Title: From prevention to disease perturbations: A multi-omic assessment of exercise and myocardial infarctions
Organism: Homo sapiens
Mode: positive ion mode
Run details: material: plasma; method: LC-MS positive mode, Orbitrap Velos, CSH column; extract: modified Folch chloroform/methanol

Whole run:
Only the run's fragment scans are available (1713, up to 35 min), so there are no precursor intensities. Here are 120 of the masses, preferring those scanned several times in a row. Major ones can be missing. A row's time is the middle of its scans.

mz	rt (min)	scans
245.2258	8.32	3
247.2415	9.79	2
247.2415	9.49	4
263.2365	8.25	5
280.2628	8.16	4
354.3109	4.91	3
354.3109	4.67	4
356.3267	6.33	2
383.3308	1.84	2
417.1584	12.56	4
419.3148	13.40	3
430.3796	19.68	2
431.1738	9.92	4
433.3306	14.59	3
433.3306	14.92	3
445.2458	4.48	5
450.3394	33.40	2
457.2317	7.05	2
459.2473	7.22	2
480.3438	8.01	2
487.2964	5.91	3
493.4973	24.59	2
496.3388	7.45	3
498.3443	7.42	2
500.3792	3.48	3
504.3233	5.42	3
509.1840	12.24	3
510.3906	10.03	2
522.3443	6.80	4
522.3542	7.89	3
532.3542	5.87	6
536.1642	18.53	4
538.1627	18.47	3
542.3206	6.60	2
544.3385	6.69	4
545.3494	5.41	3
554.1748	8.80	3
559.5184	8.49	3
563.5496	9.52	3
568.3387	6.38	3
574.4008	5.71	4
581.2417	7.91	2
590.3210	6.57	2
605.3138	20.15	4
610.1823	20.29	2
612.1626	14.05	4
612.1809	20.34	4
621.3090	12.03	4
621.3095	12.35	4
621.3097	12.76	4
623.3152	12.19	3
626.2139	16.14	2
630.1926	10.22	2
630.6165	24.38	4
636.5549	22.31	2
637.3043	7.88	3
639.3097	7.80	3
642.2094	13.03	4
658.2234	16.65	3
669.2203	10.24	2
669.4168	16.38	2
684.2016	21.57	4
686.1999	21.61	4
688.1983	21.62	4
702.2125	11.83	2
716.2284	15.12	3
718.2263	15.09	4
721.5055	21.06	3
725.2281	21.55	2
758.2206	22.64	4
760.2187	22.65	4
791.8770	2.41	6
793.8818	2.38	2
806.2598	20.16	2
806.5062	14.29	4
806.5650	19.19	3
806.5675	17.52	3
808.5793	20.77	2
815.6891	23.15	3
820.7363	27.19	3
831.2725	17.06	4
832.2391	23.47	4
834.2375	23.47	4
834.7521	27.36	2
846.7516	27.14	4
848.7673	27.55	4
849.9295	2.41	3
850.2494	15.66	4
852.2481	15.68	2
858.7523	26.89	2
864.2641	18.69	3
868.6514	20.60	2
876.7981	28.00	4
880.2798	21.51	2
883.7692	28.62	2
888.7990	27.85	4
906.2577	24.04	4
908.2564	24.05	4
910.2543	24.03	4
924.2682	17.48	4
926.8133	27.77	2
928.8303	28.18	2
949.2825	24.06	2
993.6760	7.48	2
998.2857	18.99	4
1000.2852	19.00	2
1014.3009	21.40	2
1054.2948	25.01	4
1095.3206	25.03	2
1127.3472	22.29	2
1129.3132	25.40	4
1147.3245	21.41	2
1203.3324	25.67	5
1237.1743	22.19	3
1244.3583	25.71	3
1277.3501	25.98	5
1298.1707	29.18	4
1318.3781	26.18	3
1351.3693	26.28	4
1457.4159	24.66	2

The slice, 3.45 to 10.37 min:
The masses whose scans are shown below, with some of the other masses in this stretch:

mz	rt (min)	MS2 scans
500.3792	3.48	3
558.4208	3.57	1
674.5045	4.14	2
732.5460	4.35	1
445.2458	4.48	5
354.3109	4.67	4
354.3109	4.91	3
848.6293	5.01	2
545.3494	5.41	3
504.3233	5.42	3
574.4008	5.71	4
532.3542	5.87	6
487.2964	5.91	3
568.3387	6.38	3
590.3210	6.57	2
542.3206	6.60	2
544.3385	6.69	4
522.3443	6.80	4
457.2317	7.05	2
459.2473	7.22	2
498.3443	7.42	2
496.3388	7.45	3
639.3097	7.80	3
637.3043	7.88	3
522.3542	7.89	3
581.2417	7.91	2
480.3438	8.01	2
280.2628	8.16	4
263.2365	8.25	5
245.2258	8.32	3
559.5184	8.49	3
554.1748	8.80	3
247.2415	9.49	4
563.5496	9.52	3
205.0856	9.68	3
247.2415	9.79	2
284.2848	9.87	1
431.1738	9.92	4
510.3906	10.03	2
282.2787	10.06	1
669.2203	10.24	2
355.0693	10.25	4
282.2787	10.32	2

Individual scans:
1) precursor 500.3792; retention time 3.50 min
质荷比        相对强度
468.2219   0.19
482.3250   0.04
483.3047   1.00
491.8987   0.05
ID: The ion is C24H54NO9+. This scan alone may not settle the call. Some main peaks are unassigned, so the spectrum may be mixed.

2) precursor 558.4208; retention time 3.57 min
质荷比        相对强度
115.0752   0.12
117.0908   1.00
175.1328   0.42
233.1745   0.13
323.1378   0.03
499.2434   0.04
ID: Tentatively PPG (9), CC(O)COC(C)COC(C)COC(C)COC(C)COC(C)COC(C)COC(C)COC(C)CO (C27H56O10, [M+NH4]+). Likely class: Organooxygen compounds.
Annotated peaks:
- 233.1745 = C12H25O4+
- 175.1328 = C9H19O3+
- 117.0908 = C6H13O2+
- 115.0752 = C6H11O2+
Chance of each structure for C27H56O10 [M+NH4]+:
- PPG (9), CC(O)COC(C)COC(C)COC(C)COC(C)COC(C)COC(C)COC(C)COC(C)CO: 0.67
- something else: 0.33

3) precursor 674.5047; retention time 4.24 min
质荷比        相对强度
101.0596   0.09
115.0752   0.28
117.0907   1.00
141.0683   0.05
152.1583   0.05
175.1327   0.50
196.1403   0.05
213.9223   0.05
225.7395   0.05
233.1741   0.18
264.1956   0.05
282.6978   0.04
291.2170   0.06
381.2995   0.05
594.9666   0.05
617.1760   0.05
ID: Tentatively PPG (11), CC(O)COC(C)COC(C)COC(C)COC(C)COC(C)COC(C)COC(C)COC(C)COC(C)COC(C)CO (C33H68O12, [M+NH4]+). Likely class: Organooxygen compounds.
Annotated peaks:
- 291.2170 = C15H31O5+
- 264.1956 = C16H26NO2+
- 233.1741 = C12H25O4+
- 175.1327 = C9H19O3+
- 117.0907 = C6H13O2+
- 115.0752 = C6H11O2+
- 101.0596 = C5H9O2+
Chance of each structure for C33H68O12 [M+NH4]+:
- PPG (11), CC(O)COC(C)COC(C)COC(C)COC(C)COC(C)COC(C)COC(C)COC(C)COC(C)COC(C)CO: 0.69
- something else: 0.31

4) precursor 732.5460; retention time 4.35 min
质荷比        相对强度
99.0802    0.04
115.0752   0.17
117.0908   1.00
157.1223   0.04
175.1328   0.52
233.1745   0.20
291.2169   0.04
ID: Likely PPG (12), CC(O)COC(C)COC(C)COC(C)COC(C)COC(C)COC(C)COC(C)COC(C)COC(C)COC(C)COC(C)CO (C36H74O13, [M+NH4]+). Likely class: Organooxygen compounds.
Annotated peaks:
- 233.1745 = C12H25O4+
- 175.1328 = C9H19O3+
- 117.0908 = C6H13O2+
- 115.0752 = C6H11O2+
Chance of each structure for C36H74O13 [M+NH4]+:
- PPG (12), CC(O)COC(C)COC(C)COC(C)COC(C)COC(C)COC(C)COC(C)COC(C)COC(C)COC(C)COC(C)CO: 0.89
- something else: 0.11

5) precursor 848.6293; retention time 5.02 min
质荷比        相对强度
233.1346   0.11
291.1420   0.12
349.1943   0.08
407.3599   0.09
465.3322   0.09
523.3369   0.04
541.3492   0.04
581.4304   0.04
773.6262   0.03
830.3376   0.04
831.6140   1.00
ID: The ion is C42H90NO15+. This scan alone may not settle the call.

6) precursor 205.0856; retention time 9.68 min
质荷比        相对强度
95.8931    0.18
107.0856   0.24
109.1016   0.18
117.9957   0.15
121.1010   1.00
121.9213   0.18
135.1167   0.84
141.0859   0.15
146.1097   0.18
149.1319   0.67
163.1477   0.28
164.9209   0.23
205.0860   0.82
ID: The ion is C12H13O3+. This scan alone may not settle the call.

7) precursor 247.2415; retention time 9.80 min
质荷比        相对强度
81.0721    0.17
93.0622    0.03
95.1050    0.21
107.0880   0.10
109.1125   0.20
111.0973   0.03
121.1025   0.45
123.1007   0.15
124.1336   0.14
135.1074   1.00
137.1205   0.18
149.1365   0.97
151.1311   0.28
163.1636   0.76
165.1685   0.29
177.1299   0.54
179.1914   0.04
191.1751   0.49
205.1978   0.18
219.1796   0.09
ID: The ion is C18H31+. This scan alone may not settle the call. Some main peaks are unassigned, so the spectrum may be mixed.

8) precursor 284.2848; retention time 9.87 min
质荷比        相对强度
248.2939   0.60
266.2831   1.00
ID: Best ion formula, uncertain: C18H36NO+. What was isolated is the M+2 isotope of that ion.

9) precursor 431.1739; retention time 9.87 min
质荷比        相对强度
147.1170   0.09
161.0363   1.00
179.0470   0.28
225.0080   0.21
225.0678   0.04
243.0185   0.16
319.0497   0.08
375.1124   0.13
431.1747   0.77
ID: Best ion formula, uncertain: C20H33O6P2+.
Annotated peaks:
- 431.1747 = C20H33O6P2+ (precursor)
- 375.1124 = C16H25O6P2+
- 319.0497 = C12H17O6P2+
- 243.0185 = C6H13O6P2+
- 225.0678 = C11H14O3P+
- 225.0080 = C6H11O5P2+
- 161.0363 = C6H10O3P+
- 147.1170 = C11H15+
Chance of each structure for C20H32O6P2 [M+H]+:
- COP1OCC2(CO1)COP(Oc1ccc(C(C)(C)C)cc1C(C)(C)C)OC2 (in silico): 0.18
- something else: 0.82

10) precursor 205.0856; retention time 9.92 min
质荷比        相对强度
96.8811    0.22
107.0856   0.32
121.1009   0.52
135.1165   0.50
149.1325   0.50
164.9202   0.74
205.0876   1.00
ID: The ion is C12H13O3+. This scan alone may not settle the call.

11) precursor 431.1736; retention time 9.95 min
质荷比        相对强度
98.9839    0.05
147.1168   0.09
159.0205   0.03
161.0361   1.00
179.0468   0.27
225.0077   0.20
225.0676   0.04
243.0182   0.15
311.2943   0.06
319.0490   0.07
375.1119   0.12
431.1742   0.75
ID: Best ion formula, uncertain: C20H33O6P2+.
Annotated peaks:
- 431.1742 = C20H33O6P2+ (precursor)
- 375.1119 = C16H25O6P2+
- 319.0490 = C12H17O6P2+
- 243.0182 = C6H13O6P2+
- 225.0077 = C6H11O5P2+
- 161.0361 = C6H10O3P+
- 147.1168 = C11H15+
Chance of each structure for C20H32O6P2 [M+H]+:
- COP1OCC2(CO1)COP(Oc1ccc(C(C)(C)C)cc1C(C)(C)C)OC2 (in silico): 0.18
- something else: 0.82

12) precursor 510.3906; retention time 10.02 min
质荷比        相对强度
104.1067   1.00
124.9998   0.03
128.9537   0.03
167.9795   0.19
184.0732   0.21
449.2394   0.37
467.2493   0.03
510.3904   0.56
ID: A weak lead: LPC O-18:0, C26H56NO6P, [M+H]+.
Annotated peaks:
- 510.3904 = C26H57NO6P+ (precursor)
- 184.0732 = C5H15NO4P+
- 104.1067 = C5H14NO+

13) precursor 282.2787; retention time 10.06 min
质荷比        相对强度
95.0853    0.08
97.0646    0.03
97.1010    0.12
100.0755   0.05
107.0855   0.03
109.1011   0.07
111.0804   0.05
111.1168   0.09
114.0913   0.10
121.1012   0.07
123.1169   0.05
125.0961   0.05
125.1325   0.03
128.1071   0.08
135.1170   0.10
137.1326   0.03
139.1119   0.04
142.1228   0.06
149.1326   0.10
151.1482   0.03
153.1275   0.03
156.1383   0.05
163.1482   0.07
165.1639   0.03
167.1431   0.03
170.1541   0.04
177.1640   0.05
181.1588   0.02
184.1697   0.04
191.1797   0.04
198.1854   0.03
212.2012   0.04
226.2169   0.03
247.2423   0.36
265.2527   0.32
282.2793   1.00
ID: A weak lead: FA 18:1 amide, C18H35NO, [M+H]+.
Annotated peaks:
- 282.2793 = C18H36NO+ (precursor)
- 265.2527 = C18H33O+
- 247.2423 = C18H31+
- 226.2169 = C14H28NO+
- 212.2012 = C13H26NO+
- 198.1854 = C12H24NO+
- 184.1697 = C11H22NO+
- 181.1588 = C12H21O+
- 170.1541 = C10H20NO+
- 167.1431 = C11H19O+
- 165.1639 = C12H21+
- 156.1383 = C9H18NO+
- 153.1275 = C10H17O+
- 151.1482 = C11H19+
- 149.1326 = C11H17+
- 142.1228 = C8H16NO+
- 139.1119 = C9H15O+
- 137.1326 = C10H17+
- 135.1170 = C10H15+
- 128.1071 = C7H14NO+
- 125.1325 = C9H17+
- 125.0961 = C8H13O+
- 123.1169 = C9H15+
- 121.1012 = C9H13+
- 114.0913 = C6H12NO+
- 111.1168 = C8H15+
- 111.0804 = C7H11O+
- 109.1011 = C8H13+
- 107.0855 = C8H11+
- 100.0755 = C5H10NO+
- 97.1010 = C7H13+
- 97.0646 = C6H9O+
- 95.0853 = C7H11+

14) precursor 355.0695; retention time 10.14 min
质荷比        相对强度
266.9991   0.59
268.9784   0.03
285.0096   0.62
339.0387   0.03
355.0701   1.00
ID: Reads as siloxane background ion.

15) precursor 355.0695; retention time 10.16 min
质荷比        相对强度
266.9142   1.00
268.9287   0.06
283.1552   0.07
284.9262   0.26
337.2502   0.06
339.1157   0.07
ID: Reads as inorganic or metal-containing ion.

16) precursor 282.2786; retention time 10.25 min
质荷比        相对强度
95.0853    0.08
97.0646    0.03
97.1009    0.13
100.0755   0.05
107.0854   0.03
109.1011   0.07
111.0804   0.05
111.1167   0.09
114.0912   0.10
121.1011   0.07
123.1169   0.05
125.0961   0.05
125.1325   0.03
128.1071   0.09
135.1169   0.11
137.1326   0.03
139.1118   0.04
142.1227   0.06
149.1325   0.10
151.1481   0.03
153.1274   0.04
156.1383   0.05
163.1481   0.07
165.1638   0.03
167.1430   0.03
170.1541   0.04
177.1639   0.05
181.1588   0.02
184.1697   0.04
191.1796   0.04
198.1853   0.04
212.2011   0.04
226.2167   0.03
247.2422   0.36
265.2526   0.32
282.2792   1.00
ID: A weak lead: FA 18:1 amide, C18H35NO, [M+H]+.
Annotated peaks:
- 282.2792 = C18H36NO+ (precursor)
- 265.2526 = C18H33O+
- 247.2422 = C18H31+
- 226.2167 = C14H28NO+
- 212.2011 = C13H26NO+
- 198.1853 = C12H24NO+
- 184.1697 = C11H22NO+
- 181.1588 = C12H21O+
- 170.1541 = C10H20NO+
- 167.1430 = C11H19O+
- 165.1638 = C12H21+
- 156.1383 = C9H18NO+
- 153.1274 = C10H17O+
- 151.1481 = C11H19+
- 149.1325 = C11H17+
- 142.1227 = C8H16NO+
- 139.1118 = C9H15O+
- 137.1326 = C10H17+
- 135.1169 = C10H15+
- 128.1071 = C7H14NO+
- 125.1325 = C9H17+
- 125.0961 = C8H13O+
- 123.1169 = C9H15+
- 121.1011 = C9H13+
- 114.0912 = C6H12NO+
- 111.1167 = C8H15+
- 111.0804 = C7H11O+
- 109.1011 = C8H13+
- 107.0854 = C8H11+
- 100.0755 = C5H10NO+
- 97.1009 = C7H13+
- 97.0646 = C6H9O+
- 95.0853 = C7H11+

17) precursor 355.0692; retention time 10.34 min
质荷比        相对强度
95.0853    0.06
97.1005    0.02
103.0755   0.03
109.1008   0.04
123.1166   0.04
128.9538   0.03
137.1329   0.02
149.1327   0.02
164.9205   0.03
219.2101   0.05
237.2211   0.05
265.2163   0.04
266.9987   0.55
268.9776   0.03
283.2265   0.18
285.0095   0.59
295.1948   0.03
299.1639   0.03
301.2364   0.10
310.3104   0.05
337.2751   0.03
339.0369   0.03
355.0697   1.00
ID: Reads as siloxane background ion. This scan alone may not settle the call.

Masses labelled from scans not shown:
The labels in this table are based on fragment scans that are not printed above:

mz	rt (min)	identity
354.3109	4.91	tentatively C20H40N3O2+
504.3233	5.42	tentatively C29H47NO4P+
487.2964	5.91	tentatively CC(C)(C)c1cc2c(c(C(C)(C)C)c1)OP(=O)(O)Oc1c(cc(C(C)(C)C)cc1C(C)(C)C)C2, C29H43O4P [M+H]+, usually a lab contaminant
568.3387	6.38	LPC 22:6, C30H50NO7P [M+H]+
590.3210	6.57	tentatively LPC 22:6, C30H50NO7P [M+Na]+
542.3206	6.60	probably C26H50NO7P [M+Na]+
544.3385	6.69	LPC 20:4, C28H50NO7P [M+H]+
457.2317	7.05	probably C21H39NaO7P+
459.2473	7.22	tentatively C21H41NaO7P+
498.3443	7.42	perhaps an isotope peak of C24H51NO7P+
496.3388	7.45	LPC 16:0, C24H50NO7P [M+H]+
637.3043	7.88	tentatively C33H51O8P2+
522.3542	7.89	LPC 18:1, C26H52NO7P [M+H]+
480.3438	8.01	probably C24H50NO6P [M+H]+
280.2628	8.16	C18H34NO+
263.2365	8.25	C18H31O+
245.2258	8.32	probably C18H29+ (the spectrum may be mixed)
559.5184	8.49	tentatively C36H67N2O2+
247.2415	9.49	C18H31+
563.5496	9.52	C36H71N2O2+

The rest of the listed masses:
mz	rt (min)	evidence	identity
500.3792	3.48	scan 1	probably C24H54NO9+ (the spectrum may be mixed)
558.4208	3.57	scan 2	tentatively PPG (9), C27H56O10 [M+NH4]+, usually a lab contaminant
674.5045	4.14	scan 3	tentatively PPG (11), C33H68O12 [M+NH4]+, usually a lab contaminant
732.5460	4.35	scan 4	likely PPG (12), C36H74O13 [M+NH4]+, usually a lab contaminant
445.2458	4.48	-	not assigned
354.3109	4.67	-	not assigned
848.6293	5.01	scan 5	probably C42H90NO15+
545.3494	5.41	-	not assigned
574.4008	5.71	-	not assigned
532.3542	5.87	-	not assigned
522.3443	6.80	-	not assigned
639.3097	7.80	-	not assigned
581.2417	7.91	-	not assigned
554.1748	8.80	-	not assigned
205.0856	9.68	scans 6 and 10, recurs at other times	probably C12H13O3+ (perhaps background, or a peak's tail)
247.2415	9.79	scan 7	probably C18H31+ (the spectrum may be mixed)
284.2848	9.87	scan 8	perhaps an isotope peak of C18H36NO+
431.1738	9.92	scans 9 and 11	tentatively C20H33O6P2+
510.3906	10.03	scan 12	tentatively LPC O-18:0, C26H56NO6P [M+H]+
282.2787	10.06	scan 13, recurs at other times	tentatively FA 18:1 amide, C18H35NO [M+H]+, usually a lab contaminant (perhaps background, or a peak's tail)
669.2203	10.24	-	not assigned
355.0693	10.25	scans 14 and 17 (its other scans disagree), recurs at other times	probably a siloxane background ion (perhaps background, or a peak's tail)
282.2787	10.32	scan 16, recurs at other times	tentatively FA 18:1 amide, C18H35NO [M+H]+, usually a lab contaminant (perhaps background, or a peak's tail)